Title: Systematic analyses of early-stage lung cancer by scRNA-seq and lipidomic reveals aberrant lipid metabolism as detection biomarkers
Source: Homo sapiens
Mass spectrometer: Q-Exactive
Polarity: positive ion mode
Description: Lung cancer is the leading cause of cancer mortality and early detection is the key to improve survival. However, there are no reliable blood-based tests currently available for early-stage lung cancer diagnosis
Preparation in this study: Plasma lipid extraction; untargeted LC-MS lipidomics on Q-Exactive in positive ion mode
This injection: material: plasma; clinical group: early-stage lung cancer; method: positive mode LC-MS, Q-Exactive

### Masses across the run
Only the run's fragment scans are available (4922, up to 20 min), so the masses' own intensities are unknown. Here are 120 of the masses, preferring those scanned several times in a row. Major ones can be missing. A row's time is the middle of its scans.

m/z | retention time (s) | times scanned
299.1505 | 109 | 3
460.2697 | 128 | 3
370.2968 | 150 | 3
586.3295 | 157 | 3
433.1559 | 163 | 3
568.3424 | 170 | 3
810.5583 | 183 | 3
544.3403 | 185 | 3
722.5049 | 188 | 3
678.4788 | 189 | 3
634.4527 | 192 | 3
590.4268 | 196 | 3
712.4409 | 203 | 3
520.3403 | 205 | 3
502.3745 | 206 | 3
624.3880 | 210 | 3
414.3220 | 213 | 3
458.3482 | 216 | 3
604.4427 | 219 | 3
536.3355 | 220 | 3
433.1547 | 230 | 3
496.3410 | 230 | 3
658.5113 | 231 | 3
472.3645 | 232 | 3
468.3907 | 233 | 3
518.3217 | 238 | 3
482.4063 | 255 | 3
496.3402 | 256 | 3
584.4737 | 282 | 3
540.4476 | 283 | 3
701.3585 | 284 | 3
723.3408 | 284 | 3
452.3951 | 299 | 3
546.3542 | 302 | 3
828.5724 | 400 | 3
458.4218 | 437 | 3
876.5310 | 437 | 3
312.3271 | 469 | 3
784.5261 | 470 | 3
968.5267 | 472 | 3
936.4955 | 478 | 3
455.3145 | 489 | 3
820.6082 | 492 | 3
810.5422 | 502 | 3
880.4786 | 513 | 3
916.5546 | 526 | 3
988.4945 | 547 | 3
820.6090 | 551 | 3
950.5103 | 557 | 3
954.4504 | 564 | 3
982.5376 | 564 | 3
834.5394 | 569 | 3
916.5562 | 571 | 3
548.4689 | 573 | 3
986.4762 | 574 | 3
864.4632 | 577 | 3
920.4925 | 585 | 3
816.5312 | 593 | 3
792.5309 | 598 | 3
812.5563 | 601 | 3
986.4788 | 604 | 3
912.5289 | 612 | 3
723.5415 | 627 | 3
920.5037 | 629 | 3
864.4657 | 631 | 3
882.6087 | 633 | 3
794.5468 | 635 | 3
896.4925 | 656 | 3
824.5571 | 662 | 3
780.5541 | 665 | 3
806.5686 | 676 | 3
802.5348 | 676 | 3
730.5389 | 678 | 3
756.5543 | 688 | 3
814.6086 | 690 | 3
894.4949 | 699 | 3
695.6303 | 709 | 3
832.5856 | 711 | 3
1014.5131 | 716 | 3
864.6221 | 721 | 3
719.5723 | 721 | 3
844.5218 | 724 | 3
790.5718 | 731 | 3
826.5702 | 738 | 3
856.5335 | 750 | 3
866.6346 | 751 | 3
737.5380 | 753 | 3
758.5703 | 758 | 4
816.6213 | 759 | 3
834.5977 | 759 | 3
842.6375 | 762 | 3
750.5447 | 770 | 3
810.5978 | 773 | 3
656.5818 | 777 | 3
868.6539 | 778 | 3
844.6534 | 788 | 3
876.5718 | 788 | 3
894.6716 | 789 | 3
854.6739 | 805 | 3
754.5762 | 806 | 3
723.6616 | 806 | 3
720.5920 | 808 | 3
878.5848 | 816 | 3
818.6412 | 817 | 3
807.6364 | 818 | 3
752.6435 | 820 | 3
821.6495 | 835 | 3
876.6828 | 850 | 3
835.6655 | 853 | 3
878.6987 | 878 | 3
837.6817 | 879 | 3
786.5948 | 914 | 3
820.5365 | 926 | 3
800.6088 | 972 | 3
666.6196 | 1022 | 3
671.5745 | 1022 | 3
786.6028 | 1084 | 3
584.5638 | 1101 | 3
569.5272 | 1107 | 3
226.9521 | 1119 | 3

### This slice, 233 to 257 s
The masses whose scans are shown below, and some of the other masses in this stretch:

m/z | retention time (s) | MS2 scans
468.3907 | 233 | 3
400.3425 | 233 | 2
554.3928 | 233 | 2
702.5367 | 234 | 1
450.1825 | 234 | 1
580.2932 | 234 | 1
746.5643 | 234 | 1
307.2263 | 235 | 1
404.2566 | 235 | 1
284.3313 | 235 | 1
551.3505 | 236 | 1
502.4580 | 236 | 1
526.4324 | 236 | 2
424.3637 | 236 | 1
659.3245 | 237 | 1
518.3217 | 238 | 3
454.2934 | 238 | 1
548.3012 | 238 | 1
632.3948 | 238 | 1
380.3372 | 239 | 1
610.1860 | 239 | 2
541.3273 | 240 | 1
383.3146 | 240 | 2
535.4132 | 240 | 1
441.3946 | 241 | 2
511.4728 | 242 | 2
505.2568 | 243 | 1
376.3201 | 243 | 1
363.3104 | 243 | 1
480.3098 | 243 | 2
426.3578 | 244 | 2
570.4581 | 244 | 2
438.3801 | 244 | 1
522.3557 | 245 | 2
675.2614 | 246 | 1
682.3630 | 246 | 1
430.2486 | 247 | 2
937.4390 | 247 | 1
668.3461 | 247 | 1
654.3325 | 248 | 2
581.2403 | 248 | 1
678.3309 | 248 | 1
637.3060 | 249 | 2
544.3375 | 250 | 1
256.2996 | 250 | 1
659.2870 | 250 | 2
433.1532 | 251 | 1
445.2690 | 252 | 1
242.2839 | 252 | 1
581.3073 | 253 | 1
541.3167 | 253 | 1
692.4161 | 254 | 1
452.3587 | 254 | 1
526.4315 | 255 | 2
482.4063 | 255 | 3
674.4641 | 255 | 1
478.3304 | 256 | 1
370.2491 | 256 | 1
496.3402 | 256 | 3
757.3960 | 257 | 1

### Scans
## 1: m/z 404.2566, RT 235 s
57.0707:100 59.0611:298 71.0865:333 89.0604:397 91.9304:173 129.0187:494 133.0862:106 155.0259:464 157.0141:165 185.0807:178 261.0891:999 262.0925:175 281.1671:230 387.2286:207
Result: Ion C21H39ClNO4+, likely [M+NH4]+ of C21H35ClO4; structure open. A better scan would help confirm this.
Fragment ions:
- 387.2286 C21H36ClO4+ (NH3 lost)
- 261.0891 C12H18ClO4+ (C9H21N lost)
- 185.0807 C9H13O4+
- 155.0259 C8H8ClO+
- 129.0187 C5H5O4+
- 71.0865 C5H11+
- 57.0707 C4H9+
Chance of each structure for C21H35ClO4 [M+NH4]+:
- 2-[2-[2-(2-chloro-4-nonylphenoxy)ethoxy]ethoxy]ethanol, CCCCCCCCCc1ccc(OCCOCCOCCO)c(Cl)c1, p=7%
- CCCCCCC(C)(C)c1ccc(OCCOCCOCCO)c(Cl)c1 (in silico), p=7%
- none of these, p=86%

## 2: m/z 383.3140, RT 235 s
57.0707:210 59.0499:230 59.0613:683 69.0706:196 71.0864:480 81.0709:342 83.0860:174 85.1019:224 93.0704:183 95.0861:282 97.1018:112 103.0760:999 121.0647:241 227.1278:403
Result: Fragments with one fitting formula: 97.1018 C7H13+, 95.0861 C7H11+, 93.0704 C7H9+, 85.1019 C6H13+, 83.0860 C6H11+, 81.0709 C6H9+, 71.0864 C5H11+, 69.0706 C5H9+, 59.0613 C2H7N2+, 59.0499 C3H7O+, 57.0707 C4H9+. No confident formula. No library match.

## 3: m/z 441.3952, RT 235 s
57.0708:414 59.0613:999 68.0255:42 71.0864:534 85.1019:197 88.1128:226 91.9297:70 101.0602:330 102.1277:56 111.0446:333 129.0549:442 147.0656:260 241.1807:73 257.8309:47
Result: Ion C27H53O4+, likely [M+H]+ of C27H52O4; structure open. Class: Fatty Acyls.
Fragment ions:
- 241.1807 C14H25O3+
- 147.0656 C6H11O4+
- 129.0549 C6H9O3+
- 111.0446 C6H7O2+
- 101.0602 C5H9O2+
- 85.1019 C6H13+
- 71.0864 C5H11+
- 57.0708 C4H9+
Chance of each structure for C27H52O4 [M+H]+:
- CCCCCCCCCCCCCOC(=O)CCCCC(=O)OCCCCCCCC (in silico), p=14%
- none of these, p=86%

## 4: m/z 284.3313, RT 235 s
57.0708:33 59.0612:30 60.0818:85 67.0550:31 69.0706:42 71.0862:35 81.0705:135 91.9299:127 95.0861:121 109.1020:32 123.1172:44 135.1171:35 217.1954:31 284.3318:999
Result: [M]+ of C19H42N; probably cetrimonium, CCCCCCCCCCCCCCCC[N+](C)(C)C or a near isomer.

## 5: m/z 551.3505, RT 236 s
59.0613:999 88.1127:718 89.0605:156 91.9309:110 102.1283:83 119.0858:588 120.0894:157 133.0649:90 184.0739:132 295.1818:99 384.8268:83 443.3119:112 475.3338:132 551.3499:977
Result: Fragments with one fitting formula: 102.1283 C6H16N+, 89.0605 C4H9O2+, 88.1127 C5H14N+, 59.0613 C2H7N2+. Possible markers: 89.0605 (polyethylene glycol unit). No confident formula. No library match.

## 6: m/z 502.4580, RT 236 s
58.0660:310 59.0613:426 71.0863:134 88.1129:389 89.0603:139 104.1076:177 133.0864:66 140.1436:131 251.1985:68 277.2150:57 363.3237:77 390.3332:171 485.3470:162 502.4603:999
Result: Fragments with one fitting formula: 140.1436 C9H18N+, 104.1076 C5H14NO+, 89.0603 C4H9O2+, 88.1129 C5H14N+, 71.0863 C5H11+, 59.0613 C2H7N2+, 58.0660 C3H8N+. Possible markers: 104.1076 (choline), 89.0603 (polyethylene glycol unit). No confident formula. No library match.

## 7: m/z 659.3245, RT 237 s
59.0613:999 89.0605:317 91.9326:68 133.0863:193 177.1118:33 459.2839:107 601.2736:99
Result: Fragments with one fitting formula: 89.0605 C4H9O2+, 59.0613 C2H7N2+. Possible markers: 89.0605 (polyethylene glycol unit). No confident formula. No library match.

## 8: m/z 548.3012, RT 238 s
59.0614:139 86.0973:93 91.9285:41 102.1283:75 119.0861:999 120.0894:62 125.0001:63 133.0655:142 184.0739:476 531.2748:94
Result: Fragments with one fitting formula: 119.0861 C9H11+, 102.1283 C6H16N+, 86.0973 C5H12N+, 59.0614 C2H7N2+. Formula candidates: C25H46N3O8S+, score 0.19. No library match.

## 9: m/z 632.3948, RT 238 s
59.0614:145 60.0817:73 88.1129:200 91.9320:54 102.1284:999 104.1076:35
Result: Fragments with one fitting formula: 102.1284 C6H16N+, 88.1129 C5H14N+, 60.0817 C3H10N+, 59.0614 C2H7N2+. No confident formula. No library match.

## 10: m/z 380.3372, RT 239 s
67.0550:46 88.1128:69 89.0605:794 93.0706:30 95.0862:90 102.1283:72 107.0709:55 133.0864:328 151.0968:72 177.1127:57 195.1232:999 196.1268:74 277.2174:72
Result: Tentatively 3,6,9,12-Tetraoxatetracosan-1-ol, CCCCCCCCCCCCOCCOCCOCCOCCO or a related isomer (C20H42O5, [M+NH4]+). Class: Organooxygen compounds.
Fragment ions:
- 195.1232 C8H19O5+ (C12H27N lost)
- 151.0968 C6H15O4+
- 107.0709 C4H11O3+
- 95.0862 C7H11+
- 67.0550 C5H7+

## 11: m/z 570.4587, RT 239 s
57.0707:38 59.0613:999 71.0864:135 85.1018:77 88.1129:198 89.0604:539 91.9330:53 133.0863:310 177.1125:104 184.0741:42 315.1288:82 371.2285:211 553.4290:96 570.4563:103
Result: Best ion formula, uncertain: C29H64NO9+.
Fragment ions:
- 570.4563 precursor
- 371.2285 C16H35O9+ (C13H29N lost)
- 177.1125 C8H17O4+
- 133.0863 C6H13O3+
- 89.0604 C4H9O2+
- 85.1018 C6H13+
- 71.0864 C5H11+
Chance of each structure for C29H60O9 [M+NH4]+:
- CCCCCCCCCCCC(C)OCCOCCOCCOCCOCCOCCOCCOCCO, p=16%
- CCCCCCCCCCCCCOCCOCCOCCOCCOCCOCCOCCOCCO, p=16%
- none of these, p=68%

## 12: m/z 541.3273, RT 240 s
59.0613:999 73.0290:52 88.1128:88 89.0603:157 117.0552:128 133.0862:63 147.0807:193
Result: The ion is C27H51NaO7P+. Another ion of the same compound would help confirm this. Some main peaks are unassigned, so the spectrum may be mixed.

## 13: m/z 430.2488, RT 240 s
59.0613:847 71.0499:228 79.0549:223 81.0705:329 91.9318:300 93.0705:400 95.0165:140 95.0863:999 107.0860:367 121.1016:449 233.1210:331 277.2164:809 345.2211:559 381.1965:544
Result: Fragments with one fitting formula: 121.1016 C9H13+, 107.0860 C8H11+, 95.0863 C7H11+, 93.0705 C7H9+, 81.0705 C6H9+, 79.0549 C6H7+, 59.0613 C2H7N2+. Formula candidates: C27H32N3O2+, score 0.30. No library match.

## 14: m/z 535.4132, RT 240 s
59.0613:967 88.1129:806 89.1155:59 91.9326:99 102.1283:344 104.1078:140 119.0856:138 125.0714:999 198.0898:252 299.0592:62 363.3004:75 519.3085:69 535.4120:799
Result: Best ion formula, uncertain: C31H60KO4+. Another ion of the same compound would help confirm this.

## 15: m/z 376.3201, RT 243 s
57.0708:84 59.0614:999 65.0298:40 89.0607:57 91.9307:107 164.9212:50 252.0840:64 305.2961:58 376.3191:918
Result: Fragments with one fitting formula: 89.0607 C4H9O2+, 59.0614 C2H7N2+, 57.0708 C4H9+. No confident formula. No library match.

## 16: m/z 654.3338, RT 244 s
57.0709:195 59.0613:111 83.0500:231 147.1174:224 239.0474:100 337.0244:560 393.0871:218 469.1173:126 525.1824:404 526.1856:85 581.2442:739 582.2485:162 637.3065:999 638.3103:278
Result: Best ion formula, uncertain: C33H54NO8P2+.
Fragment ions:
- 637.3065 C33H51O8P2+ (NH3 lost)
- 581.2442 C29H43O8P2+ (C4H11N lost)
- 525.1824 C25H35O8P2+ (C8H19N lost)
- 469.1173 C21H27O8P2+ (C12H27N lost)
- 393.0871 C15H23O8P2+
- 147.1174 C11H15+
- 83.0500 C5H7O+
- 57.0709 C4H9+
Chance of each structure for C33H50O8P2 [M+NH4]+:
- CC(C)(C)c1ccc(OP2(=O)OCC3(CO2)COP(=O)(Oc2ccc(C(C)(C)C)cc2C(C)(C)C)OC3)c(C(C)(C)C)c1, p=51%
- none of these, p=49%

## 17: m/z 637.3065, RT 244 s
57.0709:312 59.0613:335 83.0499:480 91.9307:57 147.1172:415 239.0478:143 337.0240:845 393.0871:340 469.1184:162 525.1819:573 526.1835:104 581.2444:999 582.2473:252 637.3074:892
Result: Best ion formula, uncertain: C33H51O8P2+.
Fragment ions:
- 637.3074 precursor
- 581.2444 C29H43O8P2+ (C4H8 lost)
- 525.1819 C25H35O8P2+ (C8H16 lost)
- 469.1184 C21H27O8P2+ (C12H24 lost)
- 393.0871 C15H23O8P2+
- 147.1172 C11H15+
- 83.0499 C5H7O+
- 57.0709 C4H9+

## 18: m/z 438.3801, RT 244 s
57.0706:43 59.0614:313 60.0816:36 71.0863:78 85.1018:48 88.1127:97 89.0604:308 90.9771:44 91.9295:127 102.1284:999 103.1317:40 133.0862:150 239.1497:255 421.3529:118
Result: Best ion formula, uncertain: C23H52NO6+. Class: Organooxygen compounds.
Fragment ions:
- 421.3529 C23H49O6+ (NH3 lost)
- 239.1497 C10H23O6+ (C13H29N lost)
- 85.1018 C6H13+
- 71.0863 C5H11+
- 57.0706 C4H9+

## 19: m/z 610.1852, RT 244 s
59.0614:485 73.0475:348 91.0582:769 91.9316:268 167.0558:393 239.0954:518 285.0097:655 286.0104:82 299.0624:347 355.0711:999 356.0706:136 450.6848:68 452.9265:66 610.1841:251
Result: Reads as siloxane background ion.

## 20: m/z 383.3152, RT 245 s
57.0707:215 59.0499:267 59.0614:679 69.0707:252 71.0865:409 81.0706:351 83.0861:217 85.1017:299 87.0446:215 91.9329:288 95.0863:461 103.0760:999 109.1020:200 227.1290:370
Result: Fragments with one fitting formula: 109.1020 C8H13+, 95.0863 C7H11+, 87.0446 C4H7O2+, 85.1017 C6H13+, 83.0861 C6H11+, 81.0706 C6H9+, 71.0865 C5H11+, 69.0707 C5H9+, 59.0614 C2H7N2+, 59.0499 C3H7O+, 57.0707 C4H9+. No confident formula. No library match.

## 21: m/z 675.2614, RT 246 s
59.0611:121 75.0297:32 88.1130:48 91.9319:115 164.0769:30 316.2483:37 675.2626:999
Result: Best ion formula, uncertain: C33H50KO8P2+. Another ion of the same compound would help confirm this.

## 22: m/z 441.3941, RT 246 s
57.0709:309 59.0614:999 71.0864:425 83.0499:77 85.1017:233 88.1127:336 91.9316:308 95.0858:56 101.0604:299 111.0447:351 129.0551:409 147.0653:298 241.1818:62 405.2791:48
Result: Ion C27H53O4+, likely [M+H]+ of C27H52O4; structure open. Class: Fatty Acyls.
Fragment ions:
- 241.1818 C14H25O3+
- 147.0653 C6H11O4+
- 129.0551 C6H9O3+
- 111.0447 C6H7O2+
- 101.0604 C5H9O2+
- 95.0858 C7H11+
- 85.1017 C6H13+
- 83.0499 C5H7O+
- 71.0864 C5H11+
- 57.0709 C4H9+
Chance of each structure for C27H52O4 [M+H]+:
- CCCCCCCCCCCCCOC(=O)CCCCC(=O)OCCCCCCCC (in silico), p=14%
- none of these, p=86%

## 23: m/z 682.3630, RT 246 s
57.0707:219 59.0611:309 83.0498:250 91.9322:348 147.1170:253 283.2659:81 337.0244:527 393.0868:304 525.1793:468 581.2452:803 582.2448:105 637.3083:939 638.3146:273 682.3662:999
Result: Mass differences fit C2H7N to 637.3083. Fragments with one fitting formula: 59.0611 C2H7N2+, 57.0707 C4H9+. No confident formula. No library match.

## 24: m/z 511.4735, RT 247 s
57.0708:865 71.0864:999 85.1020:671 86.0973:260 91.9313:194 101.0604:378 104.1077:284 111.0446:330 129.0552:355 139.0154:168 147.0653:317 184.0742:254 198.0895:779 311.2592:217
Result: Fragments with one fitting formula: 104.1077 C5H14NO+, 86.0973 C5H12N+, 85.1020 C6H13+, 71.0864 C5H11+, 57.0708 C4H9+. Possible markers: 104.1077 (choline). No confident formula. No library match.

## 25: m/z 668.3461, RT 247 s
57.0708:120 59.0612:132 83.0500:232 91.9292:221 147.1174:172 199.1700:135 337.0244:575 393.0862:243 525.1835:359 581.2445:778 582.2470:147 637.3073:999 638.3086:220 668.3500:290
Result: Mass differences fit CH5N to 637.3073. Fragments with one fitting formula: 147.1174 C11H15+, 59.0612 C2H7N2+, 57.0708 C4H9+. No confident formula. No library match.

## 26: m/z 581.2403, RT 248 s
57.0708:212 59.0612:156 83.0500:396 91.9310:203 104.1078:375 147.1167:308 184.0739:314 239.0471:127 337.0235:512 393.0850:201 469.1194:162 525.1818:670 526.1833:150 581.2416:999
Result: Mass differences fit C4H8 to 525.1818. Fragments with one fitting formula: 104.1078 C5H14NO+, 59.0612 C2H7N2+, 57.0708 C4H9+. Possible markers: 104.1078 (choline). No confident formula. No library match. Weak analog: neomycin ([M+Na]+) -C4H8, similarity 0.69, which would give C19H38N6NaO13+.

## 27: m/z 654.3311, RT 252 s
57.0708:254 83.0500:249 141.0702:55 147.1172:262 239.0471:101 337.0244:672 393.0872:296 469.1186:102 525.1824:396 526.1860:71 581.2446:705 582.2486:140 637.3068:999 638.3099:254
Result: [M+NH4]+ of C33H50O8P2; best candidate, uncertain: CC(C)(C)c1ccc(OP2(=O)OCC3(CO2)COP(=O)(Oc2ccc(C(C)(C)C)cc2C(C)(C)C)OC3)c(C(C)(C)C)c1.
Fragment ions:
- 637.3068 C33H51O8P2+ (NH3 lost)
- 581.2446 C29H43O8P2+ (C4H11N lost)
- 525.1824 C25H35O8P2+ (C8H19N lost)
- 469.1186 C21H27O8P2+ (C12H27N lost)
- 393.0872 C15H23O8P2+
- 147.1172 C11H15+
- 141.0702 C11H9+
- 83.0500 C5H7O+
- 57.0708 C4H9+
Chance of each structure for C33H50O8P2 [M+NH4]+:
- CC(C)(C)c1ccc(OP2(=O)OCC3(CO2)COP(=O)(Oc2ccc(C(C)(C)C)cc2C(C)(C)C)OC3)c(C(C)(C)C)c1, p=64%
- none of these, p=36%

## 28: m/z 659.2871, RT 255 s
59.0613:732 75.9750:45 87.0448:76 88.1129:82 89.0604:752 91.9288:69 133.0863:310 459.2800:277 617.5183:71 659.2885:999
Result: Elutes with scan 27, and together they fit one molecule, C33H50O8P2, as [M+NH4]+ there and [M+Na]+ here. [M+Na]+ of C33H50O8P2; best candidate, uncertain: CC(C)(C)c1ccc(OP2(=O)OCC3(CO2)COP(=O)(Oc2ccc(C(C)(C)C)cc2C(C)(C)C)OC3)c(C(C)(C)C)c1. Another ion of the same compound would help confirm this.
Fragment ions:
- 659.2885 precursor
- 87.0448 C4H7O2+

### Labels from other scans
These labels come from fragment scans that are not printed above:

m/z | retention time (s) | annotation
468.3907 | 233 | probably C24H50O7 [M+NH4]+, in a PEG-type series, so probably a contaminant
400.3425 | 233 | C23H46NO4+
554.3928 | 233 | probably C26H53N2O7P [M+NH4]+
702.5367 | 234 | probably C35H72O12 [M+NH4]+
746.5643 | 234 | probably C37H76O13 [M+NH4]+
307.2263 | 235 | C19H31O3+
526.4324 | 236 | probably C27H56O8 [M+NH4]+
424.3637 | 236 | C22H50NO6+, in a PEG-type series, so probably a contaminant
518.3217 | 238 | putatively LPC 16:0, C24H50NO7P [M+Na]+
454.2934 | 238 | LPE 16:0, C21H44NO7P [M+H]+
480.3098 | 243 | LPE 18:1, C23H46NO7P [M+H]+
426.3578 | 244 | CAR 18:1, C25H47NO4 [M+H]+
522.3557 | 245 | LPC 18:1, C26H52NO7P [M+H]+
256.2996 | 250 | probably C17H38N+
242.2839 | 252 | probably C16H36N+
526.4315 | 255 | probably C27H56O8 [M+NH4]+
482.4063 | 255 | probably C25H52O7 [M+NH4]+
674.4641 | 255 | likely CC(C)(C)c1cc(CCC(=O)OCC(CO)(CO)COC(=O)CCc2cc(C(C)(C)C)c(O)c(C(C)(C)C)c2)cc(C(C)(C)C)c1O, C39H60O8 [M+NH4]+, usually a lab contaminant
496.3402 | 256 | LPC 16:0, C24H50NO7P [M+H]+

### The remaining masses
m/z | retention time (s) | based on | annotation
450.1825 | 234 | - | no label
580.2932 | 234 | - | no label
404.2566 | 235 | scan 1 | probably C21H35ClO4 [M+NH4]+, in a PEG-type series, so probably a contaminant
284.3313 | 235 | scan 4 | likely cetrimonium or an isomer, C19H42N [M]+, usually a lab contaminant
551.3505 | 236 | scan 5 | no label
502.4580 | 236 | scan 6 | no label
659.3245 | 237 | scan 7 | no label
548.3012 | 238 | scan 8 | no label
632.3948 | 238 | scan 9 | no label
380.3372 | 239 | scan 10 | tentatively 3,6,9,12-Tetraoxatetracosan-1-ol or an isomer, C20H42O5 [M+NH4]+, usually a lab contaminant
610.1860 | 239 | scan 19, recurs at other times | probably a siloxane background ion (perhaps background, or a peak's tail)
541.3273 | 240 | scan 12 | probably C27H51NaO7P+ (the spectrum may be mixed)
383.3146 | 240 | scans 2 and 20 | no label
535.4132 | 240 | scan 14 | tentatively C31H60KO4+
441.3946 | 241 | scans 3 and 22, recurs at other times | probably C27H52O4 [M+H]+ (perhaps background, or a peak's tail)
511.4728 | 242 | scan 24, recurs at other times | no label (perhaps background, or a peak's tail)
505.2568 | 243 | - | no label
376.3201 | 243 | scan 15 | no label
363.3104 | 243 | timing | probably [M+H]+ of the molecule that gives 380.3372 (tentatively 3,6,9,12-Tetraoxatetracosan-1-ol or an isomer), usually a lab contaminant
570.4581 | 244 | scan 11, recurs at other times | tentatively C29H64NO9+ (perhaps background, or a peak's tail)
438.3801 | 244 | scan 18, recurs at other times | tentatively C23H52NO6+ (perhaps background, or a peak's tail)
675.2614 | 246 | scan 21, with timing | probably [M+K]+ of the molecule that gives 654.3325 (C33H50O8P2), usually a lab contaminant
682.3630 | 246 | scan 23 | no label
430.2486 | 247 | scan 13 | no label
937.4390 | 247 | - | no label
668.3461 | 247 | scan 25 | no label
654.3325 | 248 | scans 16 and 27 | tentatively CC(C)(C)c1ccc(OP2(=O)OCC3(CO2)COP(=O)(Oc2ccc(C(C)(C)C)cc2C(C)(C)C)OC3)c(C(C)(C)C)c1, C33H50O8P2 [M+NH4]+, usually a lab contaminant
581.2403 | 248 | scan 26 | no label
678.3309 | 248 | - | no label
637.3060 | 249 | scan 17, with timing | probably [M+H]+ of the molecule that gives 654.3325 (C33H50O8P2), usually a lab contaminant
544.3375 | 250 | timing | probably [M+Na]+ of the molecule that gives 522.3557 (LPC 18:1)
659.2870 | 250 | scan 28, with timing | probably [M+Na]+ of the molecule that gives 654.3325 (C33H50O8P2), usually a lab contaminant
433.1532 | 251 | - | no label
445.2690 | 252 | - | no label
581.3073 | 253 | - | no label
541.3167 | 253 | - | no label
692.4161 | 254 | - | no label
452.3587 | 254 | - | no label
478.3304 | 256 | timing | probably [M+H-H2O]+ of the molecule that gives 496.3402 (LPC 16:0)
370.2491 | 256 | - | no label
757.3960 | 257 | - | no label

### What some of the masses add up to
- At 239 s, 2 masses probably come from one molecule, tentatively 3,6,9,12-Tetraoxatetracosan-1-ol or an isomer (C20H42O5), usually a lab contaminant: 380.3372 [M+NH4]+ and 363.3104 [M+H]+.
- At 245 s, 2 masses probably come from one molecule, LPC 18:1 (C26H52NO7P): 522.3557 [M+H]+ and 544.3375 [M+Na]+.
- At 248 s, 4 masses probably come from one molecule, tentatively CC(C)(C)c1ccc(OP2(=O)OCC3(CO2)COP(=O)(Oc2ccc(C(C)(C)C)cc2C(C)(C)C)OC3)c(C(C)(C)C)c1 (C33H50O8P2), usually a lab contaminant: 654.3325 [M+NH4]+, 637.3060 [M+H]+, 659.2870 [M+Na]+ and 675.2614 [M+K]+.
- At 256 s, 2 masses probably come from one molecule, LPC 16:0 (C24H50NO7P): 496.3402 [M+H]+ and 478.3304 [M+H-H2O]+.